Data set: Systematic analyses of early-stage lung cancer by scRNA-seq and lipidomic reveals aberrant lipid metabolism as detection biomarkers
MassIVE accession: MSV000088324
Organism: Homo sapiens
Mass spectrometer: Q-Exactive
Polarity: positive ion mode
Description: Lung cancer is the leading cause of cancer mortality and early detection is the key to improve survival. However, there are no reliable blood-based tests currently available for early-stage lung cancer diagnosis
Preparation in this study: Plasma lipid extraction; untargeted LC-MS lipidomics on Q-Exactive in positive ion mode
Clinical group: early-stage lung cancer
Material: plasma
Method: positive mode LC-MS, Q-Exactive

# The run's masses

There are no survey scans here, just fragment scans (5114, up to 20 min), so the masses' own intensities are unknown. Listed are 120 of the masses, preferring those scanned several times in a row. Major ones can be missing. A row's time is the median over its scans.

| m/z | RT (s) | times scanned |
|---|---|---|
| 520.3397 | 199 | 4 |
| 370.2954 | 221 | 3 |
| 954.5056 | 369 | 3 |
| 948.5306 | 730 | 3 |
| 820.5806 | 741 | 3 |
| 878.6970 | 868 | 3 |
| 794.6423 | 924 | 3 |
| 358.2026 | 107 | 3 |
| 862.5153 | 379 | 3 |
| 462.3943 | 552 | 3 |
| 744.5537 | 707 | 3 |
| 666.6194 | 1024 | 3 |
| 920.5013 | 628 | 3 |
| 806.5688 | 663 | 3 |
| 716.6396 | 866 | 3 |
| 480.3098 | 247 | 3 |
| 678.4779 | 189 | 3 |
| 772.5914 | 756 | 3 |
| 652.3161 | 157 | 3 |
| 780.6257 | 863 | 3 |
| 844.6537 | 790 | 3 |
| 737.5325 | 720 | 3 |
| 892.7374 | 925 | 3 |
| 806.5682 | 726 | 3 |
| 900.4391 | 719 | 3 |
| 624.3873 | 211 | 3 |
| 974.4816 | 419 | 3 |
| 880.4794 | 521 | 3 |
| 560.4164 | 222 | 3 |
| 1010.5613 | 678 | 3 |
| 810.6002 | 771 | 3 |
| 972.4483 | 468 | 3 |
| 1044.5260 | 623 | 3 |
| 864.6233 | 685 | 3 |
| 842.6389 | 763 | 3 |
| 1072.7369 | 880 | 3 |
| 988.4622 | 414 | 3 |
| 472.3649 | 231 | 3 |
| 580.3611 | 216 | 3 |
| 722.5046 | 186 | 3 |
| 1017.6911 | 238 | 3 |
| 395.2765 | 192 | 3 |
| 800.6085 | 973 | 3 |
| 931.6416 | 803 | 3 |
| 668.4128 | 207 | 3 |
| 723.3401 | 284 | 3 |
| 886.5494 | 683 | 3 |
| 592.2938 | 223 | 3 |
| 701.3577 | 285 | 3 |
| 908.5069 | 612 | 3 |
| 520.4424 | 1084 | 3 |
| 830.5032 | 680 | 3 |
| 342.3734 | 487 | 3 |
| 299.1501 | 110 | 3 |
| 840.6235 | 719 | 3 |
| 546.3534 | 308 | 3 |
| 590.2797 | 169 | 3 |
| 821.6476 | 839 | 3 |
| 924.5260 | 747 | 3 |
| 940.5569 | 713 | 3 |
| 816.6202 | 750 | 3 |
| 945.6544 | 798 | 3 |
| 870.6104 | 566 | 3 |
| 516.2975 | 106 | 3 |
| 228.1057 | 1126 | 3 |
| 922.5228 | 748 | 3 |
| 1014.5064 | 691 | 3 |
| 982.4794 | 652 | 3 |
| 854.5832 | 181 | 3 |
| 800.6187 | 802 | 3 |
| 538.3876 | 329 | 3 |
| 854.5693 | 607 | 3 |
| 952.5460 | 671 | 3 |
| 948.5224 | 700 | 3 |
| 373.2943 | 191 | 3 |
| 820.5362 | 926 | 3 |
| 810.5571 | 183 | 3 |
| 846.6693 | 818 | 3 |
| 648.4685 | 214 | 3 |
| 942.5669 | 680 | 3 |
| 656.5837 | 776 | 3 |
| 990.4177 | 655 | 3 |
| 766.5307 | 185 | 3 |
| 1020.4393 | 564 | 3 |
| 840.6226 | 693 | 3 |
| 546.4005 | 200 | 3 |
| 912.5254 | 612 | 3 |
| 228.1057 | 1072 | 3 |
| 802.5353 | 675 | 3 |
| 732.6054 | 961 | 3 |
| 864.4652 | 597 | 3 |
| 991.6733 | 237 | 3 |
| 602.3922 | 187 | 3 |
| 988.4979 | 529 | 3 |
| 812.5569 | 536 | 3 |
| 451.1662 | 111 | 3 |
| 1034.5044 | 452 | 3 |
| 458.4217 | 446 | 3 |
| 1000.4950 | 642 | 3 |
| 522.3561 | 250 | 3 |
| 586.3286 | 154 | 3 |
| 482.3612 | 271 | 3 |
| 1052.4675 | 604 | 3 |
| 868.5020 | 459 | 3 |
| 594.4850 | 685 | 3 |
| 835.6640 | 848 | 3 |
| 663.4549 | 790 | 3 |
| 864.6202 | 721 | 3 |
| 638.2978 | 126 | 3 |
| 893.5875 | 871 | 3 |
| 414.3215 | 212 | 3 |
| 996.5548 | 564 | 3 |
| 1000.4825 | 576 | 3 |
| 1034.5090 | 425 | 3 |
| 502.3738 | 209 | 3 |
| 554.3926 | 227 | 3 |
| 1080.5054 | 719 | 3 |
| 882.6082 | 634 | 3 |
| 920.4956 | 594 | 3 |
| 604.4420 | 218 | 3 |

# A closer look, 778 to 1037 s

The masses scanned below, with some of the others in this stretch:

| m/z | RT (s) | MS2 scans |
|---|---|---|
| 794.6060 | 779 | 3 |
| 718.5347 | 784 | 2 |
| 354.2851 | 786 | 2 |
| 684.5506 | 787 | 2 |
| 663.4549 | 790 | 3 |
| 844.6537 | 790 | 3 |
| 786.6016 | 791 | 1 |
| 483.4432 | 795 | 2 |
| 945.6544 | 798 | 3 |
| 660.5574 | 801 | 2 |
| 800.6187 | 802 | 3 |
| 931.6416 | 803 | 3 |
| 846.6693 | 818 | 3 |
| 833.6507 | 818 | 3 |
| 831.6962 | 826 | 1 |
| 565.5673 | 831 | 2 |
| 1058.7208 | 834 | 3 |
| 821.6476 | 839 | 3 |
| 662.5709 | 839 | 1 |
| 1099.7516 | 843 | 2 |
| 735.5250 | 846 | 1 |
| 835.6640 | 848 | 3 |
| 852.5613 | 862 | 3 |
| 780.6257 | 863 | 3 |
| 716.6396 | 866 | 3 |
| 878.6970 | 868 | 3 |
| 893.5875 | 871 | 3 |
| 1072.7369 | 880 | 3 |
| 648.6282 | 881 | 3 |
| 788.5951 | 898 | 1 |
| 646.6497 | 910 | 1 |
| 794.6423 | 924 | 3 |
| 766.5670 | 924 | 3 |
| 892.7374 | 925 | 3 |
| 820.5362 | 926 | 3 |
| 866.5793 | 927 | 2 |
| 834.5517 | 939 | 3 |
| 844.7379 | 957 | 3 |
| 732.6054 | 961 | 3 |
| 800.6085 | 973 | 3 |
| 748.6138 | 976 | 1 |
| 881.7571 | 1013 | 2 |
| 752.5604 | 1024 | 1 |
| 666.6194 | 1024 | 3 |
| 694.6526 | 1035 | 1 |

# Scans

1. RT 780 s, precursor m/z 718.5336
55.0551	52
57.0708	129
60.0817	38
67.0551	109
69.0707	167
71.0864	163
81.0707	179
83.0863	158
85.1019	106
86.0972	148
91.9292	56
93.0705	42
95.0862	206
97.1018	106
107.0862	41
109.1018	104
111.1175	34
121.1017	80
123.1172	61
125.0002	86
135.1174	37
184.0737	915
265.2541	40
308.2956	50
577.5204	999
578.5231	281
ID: The ion is C39H77NO8P+. Likely class: Glycerophospholipids.
Peak assignments: 55.0551: C4H7+ | 57.0708: C4H9+ | 67.0551: C5H7+ | 69.0707: C5H9+ | 71.0864: C5H11+ | 81.0707: C6H9+ | 83.0863: C6H11+ | 85.1019: C6H13+ | 86.0972: C5H12N+ | 93.0705: C7H9+ | 95.0862: C7H11+ | 97.1018: C7H13+ | 107.0862: C8H11+ | 109.1018: C8H13+ | 121.1017: C9H13+ | 123.1172: C9H15+ | 125.0002: C2H6O4P+ | 308.2956: C20H38NO+ | 577.5204: C37H69O4+

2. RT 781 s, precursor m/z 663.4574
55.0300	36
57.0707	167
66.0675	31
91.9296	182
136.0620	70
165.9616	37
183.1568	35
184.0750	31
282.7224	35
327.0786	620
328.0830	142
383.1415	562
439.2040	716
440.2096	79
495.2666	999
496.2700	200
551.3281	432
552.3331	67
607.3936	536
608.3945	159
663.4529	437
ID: Tentative: Tris(2,4-di-tert-butylphenyl)phosphate (C42H63O4P, [M+H]+), CC(C)(C)c1ccc(OP(=O)(Oc2ccc(C(C)(C)C)cc2C(C)(C)C)Oc2ccc(C(C)(C)C)cc2C(C)(C)C)c(C(C)(C)C)c1, or a close isomer. Belongs to Organic acids and derivatives / Organic phosphoric acids and derivatives.
Peak assignments: 327.0786: C18H16O4P+ | 383.1415: C22H24O4P+ | 439.2040: C26H32O4P+ | 495.2666: C30H40O4P+ | 551.3281: C34H48O4P+ | 607.3936: C38H56O4P+ (loss of C4H8) | 663.4529: C42H64O4P+ precursor

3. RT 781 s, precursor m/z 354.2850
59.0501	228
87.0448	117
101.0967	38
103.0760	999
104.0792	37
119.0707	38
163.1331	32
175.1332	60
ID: C17H40NO6+; most likely C17H36O6 as [M+NH4]+. No structure assigned. Likely class: Organooxygen compounds.
Peak assignments: 59.0501: C3H7O+ | 87.0448: C4H7O2+ | 103.0760: C5H11O2+ | 175.1332: C9H19O3+
Ranked candidates for C17H36O6 [M+NH4]+: CCCCOCCOCCOCOCCOCCOCCCC, p=42% | other, p=58%

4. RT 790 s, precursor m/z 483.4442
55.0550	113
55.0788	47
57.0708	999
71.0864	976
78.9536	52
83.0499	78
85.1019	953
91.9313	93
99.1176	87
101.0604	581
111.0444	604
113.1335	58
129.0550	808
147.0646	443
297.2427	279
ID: C30H59O4+; most likely C30H58O4 as [M+H]+. No structure assigned. Likely class: Fatty Acyls.
Peak assignments: 55.0550: C4H7+ | 57.0708: C4H9+ | 71.0864: C5H11+ | 83.0499: C5H7O+ | 85.1019: C6H13+ | 99.1176: C7H15+ | 101.0604: C5H9O2+ | 111.0444: C6H7O2+ | 113.1335: C8H17+ | 129.0550: C6H9O3+ | 297.2427: C18H33O3+
Ranked candidates for C30H58O4 [M+H]+: bis(10-methylundecyl) hexanedioate, CC(C)CCCCCCCCCOC(=O)CCCCC(=O)OCCCCCCCCCC(C)C, p=24% | didodecyl hexanedioate, CCCCCCCCCCCCOC(=O)CCCCC(=O)OCCCCCCCCCCCC, p=9% | bis(2-ethyldecyl) hexanedioate, CCCCCCCCC(CC)COC(=O)CCCCC(=O)OCC(CC)CCCCCCCC, p=5% | bis(2-butyloctyl) hexanedioate, CCCCCCC(CCCC)COC(=O)CCCCC(=O)OCC(CCCC)CCCCCC, p=4% | other, p=58%

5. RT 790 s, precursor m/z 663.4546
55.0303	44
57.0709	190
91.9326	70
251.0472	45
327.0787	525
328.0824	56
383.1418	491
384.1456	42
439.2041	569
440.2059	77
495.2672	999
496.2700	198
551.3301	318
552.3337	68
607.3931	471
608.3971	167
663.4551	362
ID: Tris(2,4-di-tert-butylphenyl)phosphate, C42H63O4P, [M+H]+, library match (level 2). SMILES CC(C)(C)c1ccc(OP(=O)(Oc2ccc(C(C)(C)C)cc2C(C)(C)C)Oc2ccc(C(C)(C)C)cc2C(C)(C)C)c(C(C)(C)C)c1 No standard was run, so an isomer is possible. Class: Organic phosphoric acids and derivatives.
Peak assignments: 327.0787: C18H16O4P+ | 383.1418: C22H24O4P+ | 439.2041: C26H32O4P+ | 495.2672: C30H40O4P+ | 551.3301: C34H48O4P+ | 607.3931: C38H56O4P+ (loss of C4H8) | 663.4551: C42H64O4P+ precursor

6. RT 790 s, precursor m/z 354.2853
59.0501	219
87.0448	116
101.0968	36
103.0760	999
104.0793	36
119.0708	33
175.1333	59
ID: C17H40NO6+; most likely C17H36O6 as [M+NH4]+. No structure assigned. Likely class: Organooxygen compounds.
Peak assignments: 59.0501: C3H7O+ | 87.0448: C4H7O2+ | 103.0760: C5H11O2+ | 175.1333: C9H19O3+
Ranked candidates for C17H36O6 [M+NH4]+: CCCCOCCOCCOCOCCOCCOCCCC, p=42% | other, p=58%

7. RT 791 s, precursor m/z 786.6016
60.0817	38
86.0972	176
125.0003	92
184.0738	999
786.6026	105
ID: Lipid: PC 36:2 (C44H84NO8P, [M+H]+). Only the total of carbons and double bonds is known.
Peak assignments: 86.0972: C5H12N+ | 125.0003: C2H6O4P+ | 786.6026: C44H85NO8P+ precursor

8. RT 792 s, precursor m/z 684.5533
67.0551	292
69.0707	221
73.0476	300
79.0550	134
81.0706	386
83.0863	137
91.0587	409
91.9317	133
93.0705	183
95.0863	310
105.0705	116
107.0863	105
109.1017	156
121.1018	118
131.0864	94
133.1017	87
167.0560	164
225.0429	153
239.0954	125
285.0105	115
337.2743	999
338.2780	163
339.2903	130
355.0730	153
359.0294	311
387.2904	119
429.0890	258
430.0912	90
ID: diacylglycerol; DG 18:2_22:5; C43H70O5; [M+NH4]+.
Peak assignments: 67.0551: C5H7+ | 69.0707: C5H9+ | 79.0550: C6H7+ | 81.0706: C6H9+ | 83.0863: C6H11+ | 93.0705: C7H9+ | 95.0863: C7H11+ | 105.0705: C8H9+ | 107.0863: C8H11+ | 109.1017: C8H13+ | 121.1018: C9H13+ | 131.0864: C10H11+ | 133.1017: C10H13+ | 239.0954: C15H13NO2+• | 337.2743: C21H37O3+ | 339.2903: C21H39O3+ | 387.2904: C25H39O3+

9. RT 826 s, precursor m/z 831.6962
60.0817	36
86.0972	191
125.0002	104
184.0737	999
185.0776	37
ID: The ion is C47H96N2O7P+. Another ion of the same compound would help confirm this.
Peak assignments: 86.0972: C5H12N+ | 125.0002: C2H6O4P+

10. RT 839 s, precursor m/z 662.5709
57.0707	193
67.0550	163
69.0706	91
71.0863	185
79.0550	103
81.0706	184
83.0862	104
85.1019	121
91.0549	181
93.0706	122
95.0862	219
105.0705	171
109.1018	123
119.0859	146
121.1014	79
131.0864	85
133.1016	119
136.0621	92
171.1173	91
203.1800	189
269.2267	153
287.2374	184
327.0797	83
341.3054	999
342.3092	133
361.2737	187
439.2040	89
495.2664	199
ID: Level 3: C41H72O5 | [M+NH4]+ | DG 18:0_20:4 or isomer. Belongs to diacylglycerol.
Peak assignments: 91.0549: C7H7+ | 93.0706: C7H9+ | 95.0862: C7H11+ | 105.0705: C8H9+ | 109.1018: C8H13+ | 119.0859: C9H11+ | 121.1014: C9H13+ | 131.0864: C10H11+ | 133.1016: C10H13+ | 171.1173: C13H15+ | 203.1800: C15H23+ | 269.2267: C20H29+ | 287.2374: C20H31O+ | 341.3054: C21H41O3+ | 361.2737: C23H37O3+

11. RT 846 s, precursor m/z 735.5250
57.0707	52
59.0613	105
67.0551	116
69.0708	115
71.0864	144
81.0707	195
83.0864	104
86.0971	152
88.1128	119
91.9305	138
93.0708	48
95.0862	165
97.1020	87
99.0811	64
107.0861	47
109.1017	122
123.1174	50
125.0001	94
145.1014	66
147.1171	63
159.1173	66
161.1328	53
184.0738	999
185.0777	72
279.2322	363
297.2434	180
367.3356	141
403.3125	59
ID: By mass alone: 159.1173 C12H15+, 147.1171 C11H15+, 145.1014 C11H13+, 109.1017 C8H13+, 97.1020 C7H13+, 95.0862 C7H11+, 88.1128 C5H14N+, 86.0971 C5H12N+, 83.0864 C6H11+, 81.0707 C6H9+, 71.0864 C5H11+, 69.0708 C5H9+, 67.0551 C5H7+, 59.0613 C2H7N2+, 57.0707 C4H9+.

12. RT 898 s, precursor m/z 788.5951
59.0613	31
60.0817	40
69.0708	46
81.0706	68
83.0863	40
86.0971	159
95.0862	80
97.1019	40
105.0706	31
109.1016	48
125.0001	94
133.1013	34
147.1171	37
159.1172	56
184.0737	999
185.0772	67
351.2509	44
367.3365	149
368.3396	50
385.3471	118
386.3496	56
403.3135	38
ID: By mass alone: 159.1172 C12H15+, 95.0862 C7H11+, 86.0971 C5H12N+, 81.0706 C6H9+.

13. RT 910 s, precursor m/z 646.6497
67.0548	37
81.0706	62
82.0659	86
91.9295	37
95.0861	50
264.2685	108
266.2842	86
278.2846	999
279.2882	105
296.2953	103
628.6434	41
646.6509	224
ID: C43H84NO2+; most likely C43H85NO3 as [M+H-H2O]+. No structure assigned. Likely class: Sphingolipids.
Peak assignments: 81.0706: C6H9+ | 82.0659: C5H8N+ | 95.0861: C7H11+ | 264.2685: C18H34N+ | 266.2842: C18H36N+ | 278.2846: C19H36N+ | 296.2953: C19H38NO+ | 628.6434: C43H82NO+ (loss of H2O) | 646.6509: C43H84NO2+ precursor

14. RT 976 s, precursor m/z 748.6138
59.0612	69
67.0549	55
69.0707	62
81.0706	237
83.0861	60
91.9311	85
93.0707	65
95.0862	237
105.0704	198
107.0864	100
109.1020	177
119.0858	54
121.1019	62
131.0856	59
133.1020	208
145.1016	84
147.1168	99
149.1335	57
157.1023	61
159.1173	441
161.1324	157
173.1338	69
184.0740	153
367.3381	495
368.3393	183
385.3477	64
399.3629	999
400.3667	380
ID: By mass alone: 173.1338 C13H17+, 159.1173 C12H15+, 157.1023 C12H13+, 149.1335 C11H17+, 145.1016 C11H13+, 133.1020 C10H13+, 121.1019 C9H13+, 119.0858 C9H11+, 109.1020 C8H13+, 107.0864 C8H11+, 105.0704 C8H9+, 95.0862 C7H11+, 93.0707 C7H9+, 83.0861 C6H11+, 81.0706 C6H9+, 69.0707 C5H9+, 67.0549 C5H7+, 59.0612 C2H7N2+.

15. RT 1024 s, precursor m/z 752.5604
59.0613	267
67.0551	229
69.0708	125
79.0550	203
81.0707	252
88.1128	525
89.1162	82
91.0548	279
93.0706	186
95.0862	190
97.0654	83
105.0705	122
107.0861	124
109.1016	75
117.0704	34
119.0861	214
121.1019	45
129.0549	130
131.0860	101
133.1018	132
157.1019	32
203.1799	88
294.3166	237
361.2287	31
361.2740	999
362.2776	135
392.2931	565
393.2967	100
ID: The ion is C43H79NO7P+. Likely class: Glycerophospholipids.
Peak assignments: 67.0551: C5H7+ | 69.0708: C5H9+ | 79.0550: C6H7+ | 81.0707: C6H9+ | 88.1128: C5H14N+ | 91.0548: C7H7+ | 93.0706: C7H9+ | 95.0862: C7H11+ | 97.0654: C6H9O+ | 105.0705: C8H9+ | 107.0861: C8H11+ | 109.1016: C8H13+ | 119.0861: C9H11+ | 121.1019: C9H13+ | 129.0549: C6H9O3+ | 131.0860: C10H11+ | 133.1018: C10H13+ | 203.1799: C15H23+ | 294.3166: C20H40N+ | 361.2740: C23H37O3+ | 392.2931: C20H43NO4P+

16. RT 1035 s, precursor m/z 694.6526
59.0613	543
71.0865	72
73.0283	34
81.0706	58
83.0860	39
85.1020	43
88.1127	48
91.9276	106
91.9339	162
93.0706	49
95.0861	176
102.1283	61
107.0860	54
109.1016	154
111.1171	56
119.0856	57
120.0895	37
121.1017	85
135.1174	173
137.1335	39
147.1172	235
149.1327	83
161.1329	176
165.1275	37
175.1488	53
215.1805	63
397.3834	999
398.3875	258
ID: C47H84NO2+; most likely C47H80O2 as [M+NH4]+. No structure assigned. Likely class: Steroids and steroid derivatives.
Peak assignments: 71.0865: C5H11+ | 81.0706: C6H9+ | 85.1020: C6H13+ | 93.0706: C7H9+ | 95.0861: C7H11+ | 107.0860: C8H11+ | 109.1016: C8H13+ | 111.1171: C8H15+ | 119.0856: C9H11+ | 121.1017: C9H13+ | 135.1174: C10H15+ | 147.1172: C11H15+ | 149.1327: C11H17+ | 161.1329: C12H17+ | 175.1488: C13H19+ | 215.1805: C16H23+ | 397.3834: C29H49+
Ranked candidates for C47H80O2 [M+NH4]+: CCCCCCCCC=CCC=CCCCCC(=O)OC1CCC2(C)C(=CCC3C2CCC2(C)C(C(C)CCC(CC)C(C)C)CCC32)C1 (in silico), p=14% | other, p=86%

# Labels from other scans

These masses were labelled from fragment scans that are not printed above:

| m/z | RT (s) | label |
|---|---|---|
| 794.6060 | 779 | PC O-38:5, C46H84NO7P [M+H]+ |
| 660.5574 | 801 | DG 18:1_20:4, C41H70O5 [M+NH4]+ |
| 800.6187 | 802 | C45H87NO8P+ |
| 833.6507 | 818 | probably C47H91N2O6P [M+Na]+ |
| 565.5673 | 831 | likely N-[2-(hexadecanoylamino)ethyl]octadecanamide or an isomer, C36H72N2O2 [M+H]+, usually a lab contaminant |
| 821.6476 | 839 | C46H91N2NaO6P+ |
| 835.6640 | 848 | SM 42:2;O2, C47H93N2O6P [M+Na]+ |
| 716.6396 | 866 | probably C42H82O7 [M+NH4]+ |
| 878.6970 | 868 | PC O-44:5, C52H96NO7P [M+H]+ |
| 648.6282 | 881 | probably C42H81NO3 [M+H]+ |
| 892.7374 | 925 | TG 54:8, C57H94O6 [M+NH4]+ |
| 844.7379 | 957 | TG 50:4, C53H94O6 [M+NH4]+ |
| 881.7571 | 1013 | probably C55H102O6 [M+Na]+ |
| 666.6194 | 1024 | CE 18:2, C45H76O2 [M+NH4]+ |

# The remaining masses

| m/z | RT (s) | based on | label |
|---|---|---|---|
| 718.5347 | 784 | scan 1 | C39H77NO8P+ |
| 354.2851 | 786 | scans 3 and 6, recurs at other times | probably C17H36O6 [M+NH4]+ (perhaps background, or a peak's tail) |
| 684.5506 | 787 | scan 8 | DG 18:2_22:5, C43H70O5 [M+NH4]+ |
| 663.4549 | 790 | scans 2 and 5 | putatively Tris(2,4-di-tert-butylphenyl)phosphate, C42H63O4P [M+H]+, usually a lab contaminant |
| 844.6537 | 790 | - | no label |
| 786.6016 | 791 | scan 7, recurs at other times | PC 36:2, C44H84NO8P [M+H]+ (perhaps background, or a peak's tail) |
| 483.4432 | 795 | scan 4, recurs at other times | probably C30H58O4 [M+H]+ (perhaps background, or a peak's tail) |
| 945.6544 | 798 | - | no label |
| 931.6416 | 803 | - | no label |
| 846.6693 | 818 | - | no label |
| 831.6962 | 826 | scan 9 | probably C47H96N2O7P+ |
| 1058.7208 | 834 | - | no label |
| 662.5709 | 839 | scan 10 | tentatively DG 18:0_20:4 or an isomer, C41H72O5 [M+NH4]+ |
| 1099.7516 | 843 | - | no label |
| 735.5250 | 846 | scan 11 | no label |
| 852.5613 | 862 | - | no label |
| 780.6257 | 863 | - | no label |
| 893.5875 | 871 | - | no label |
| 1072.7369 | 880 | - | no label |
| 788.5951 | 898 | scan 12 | no label |
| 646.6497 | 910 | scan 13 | probably C43H85NO3 [M+H-H2O]+ |
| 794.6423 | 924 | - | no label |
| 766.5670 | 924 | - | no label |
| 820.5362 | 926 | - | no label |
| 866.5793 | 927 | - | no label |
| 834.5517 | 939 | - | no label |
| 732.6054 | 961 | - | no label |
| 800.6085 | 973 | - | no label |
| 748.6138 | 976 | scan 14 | no label |
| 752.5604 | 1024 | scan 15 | C43H79NO7P+ |
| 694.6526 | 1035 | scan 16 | probably C47H80O2 [M+NH4]+ |